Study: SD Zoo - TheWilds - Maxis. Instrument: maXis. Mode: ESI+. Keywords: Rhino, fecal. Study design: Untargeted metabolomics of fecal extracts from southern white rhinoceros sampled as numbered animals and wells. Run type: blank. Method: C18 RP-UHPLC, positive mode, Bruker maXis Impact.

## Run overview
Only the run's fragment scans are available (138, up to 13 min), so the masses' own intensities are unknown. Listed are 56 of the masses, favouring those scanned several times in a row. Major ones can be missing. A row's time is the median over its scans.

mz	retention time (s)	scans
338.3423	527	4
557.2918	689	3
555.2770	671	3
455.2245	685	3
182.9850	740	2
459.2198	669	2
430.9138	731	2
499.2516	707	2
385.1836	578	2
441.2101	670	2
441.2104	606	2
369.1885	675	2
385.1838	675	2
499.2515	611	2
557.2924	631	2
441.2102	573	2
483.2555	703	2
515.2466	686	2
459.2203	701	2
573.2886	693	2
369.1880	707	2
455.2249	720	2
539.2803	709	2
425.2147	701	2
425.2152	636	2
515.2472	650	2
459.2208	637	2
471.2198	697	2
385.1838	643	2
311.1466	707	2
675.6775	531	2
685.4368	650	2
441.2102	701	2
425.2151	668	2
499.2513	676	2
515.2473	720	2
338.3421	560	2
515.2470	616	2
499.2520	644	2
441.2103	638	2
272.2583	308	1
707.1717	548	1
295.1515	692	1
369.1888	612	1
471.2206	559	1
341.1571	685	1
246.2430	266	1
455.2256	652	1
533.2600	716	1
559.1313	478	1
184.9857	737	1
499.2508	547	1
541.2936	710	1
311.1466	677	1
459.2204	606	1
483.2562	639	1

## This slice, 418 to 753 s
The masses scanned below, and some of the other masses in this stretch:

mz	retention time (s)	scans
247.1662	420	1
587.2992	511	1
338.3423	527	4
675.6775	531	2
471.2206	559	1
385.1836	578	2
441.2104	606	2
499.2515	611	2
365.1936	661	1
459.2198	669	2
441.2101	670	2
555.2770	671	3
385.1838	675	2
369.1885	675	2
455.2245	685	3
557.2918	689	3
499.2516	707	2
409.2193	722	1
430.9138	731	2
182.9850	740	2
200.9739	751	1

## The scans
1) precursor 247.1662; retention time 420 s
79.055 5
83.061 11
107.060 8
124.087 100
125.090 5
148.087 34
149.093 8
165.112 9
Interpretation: Ion formula probably C12H19N6+. Estimated probability 0.74.

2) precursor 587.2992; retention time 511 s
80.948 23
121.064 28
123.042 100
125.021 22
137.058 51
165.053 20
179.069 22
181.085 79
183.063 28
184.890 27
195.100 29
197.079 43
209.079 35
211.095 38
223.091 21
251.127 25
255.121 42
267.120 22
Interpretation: Candidate ion formulas, none certain: C34H44NaO7+, score 0.11.

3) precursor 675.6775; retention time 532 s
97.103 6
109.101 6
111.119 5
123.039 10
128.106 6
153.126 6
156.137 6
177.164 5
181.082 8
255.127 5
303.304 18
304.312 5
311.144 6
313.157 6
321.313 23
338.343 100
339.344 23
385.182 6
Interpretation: Composition C44H87N2O2+; not identified further. This scan alone may not settle the call. Estimated probability 0.94.

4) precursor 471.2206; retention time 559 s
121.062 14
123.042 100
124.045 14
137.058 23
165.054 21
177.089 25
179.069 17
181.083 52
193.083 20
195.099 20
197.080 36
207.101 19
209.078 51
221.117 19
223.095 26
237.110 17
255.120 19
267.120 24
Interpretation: Candidate ion formulas, none certain: C21H36NaO10+, score 0.17.

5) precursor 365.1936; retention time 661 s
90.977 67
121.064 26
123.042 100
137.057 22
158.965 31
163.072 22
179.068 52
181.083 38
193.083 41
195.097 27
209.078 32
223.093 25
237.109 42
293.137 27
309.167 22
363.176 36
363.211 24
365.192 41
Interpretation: Ion formula probably C18H30NaO6+. This spectrum alone may not be enough to confirm it. Estimated probability 0.61.

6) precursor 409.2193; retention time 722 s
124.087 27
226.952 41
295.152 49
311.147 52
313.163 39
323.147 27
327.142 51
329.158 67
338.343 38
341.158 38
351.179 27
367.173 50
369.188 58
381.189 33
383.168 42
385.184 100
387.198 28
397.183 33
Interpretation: Losses from the precursor: C2H4 to 381.189, C3H6 to 367.173, C5H8 to 341.158.

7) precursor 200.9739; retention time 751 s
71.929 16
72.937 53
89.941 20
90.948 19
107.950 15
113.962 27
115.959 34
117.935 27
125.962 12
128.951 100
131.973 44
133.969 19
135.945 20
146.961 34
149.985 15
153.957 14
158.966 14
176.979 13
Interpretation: Reads as inorganic or metal-containing ion. Estimated probability 0.80.

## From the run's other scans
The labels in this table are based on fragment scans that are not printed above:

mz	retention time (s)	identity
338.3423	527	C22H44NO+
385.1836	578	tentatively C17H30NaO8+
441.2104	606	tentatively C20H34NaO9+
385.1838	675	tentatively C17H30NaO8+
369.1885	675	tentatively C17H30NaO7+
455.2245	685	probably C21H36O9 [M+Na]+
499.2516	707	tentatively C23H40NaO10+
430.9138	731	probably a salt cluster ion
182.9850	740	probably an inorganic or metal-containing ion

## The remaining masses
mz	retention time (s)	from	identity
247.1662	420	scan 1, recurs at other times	tentatively C12H19N6+ (perhaps background, or a peak's tail)
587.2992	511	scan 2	no label
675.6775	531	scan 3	probably C44H87N2O2+
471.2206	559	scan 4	no label
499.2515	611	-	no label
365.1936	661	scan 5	tentatively C18H30NaO6+
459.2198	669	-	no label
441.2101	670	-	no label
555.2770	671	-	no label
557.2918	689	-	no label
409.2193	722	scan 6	no label
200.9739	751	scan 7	probably an inorganic or metal-containing ion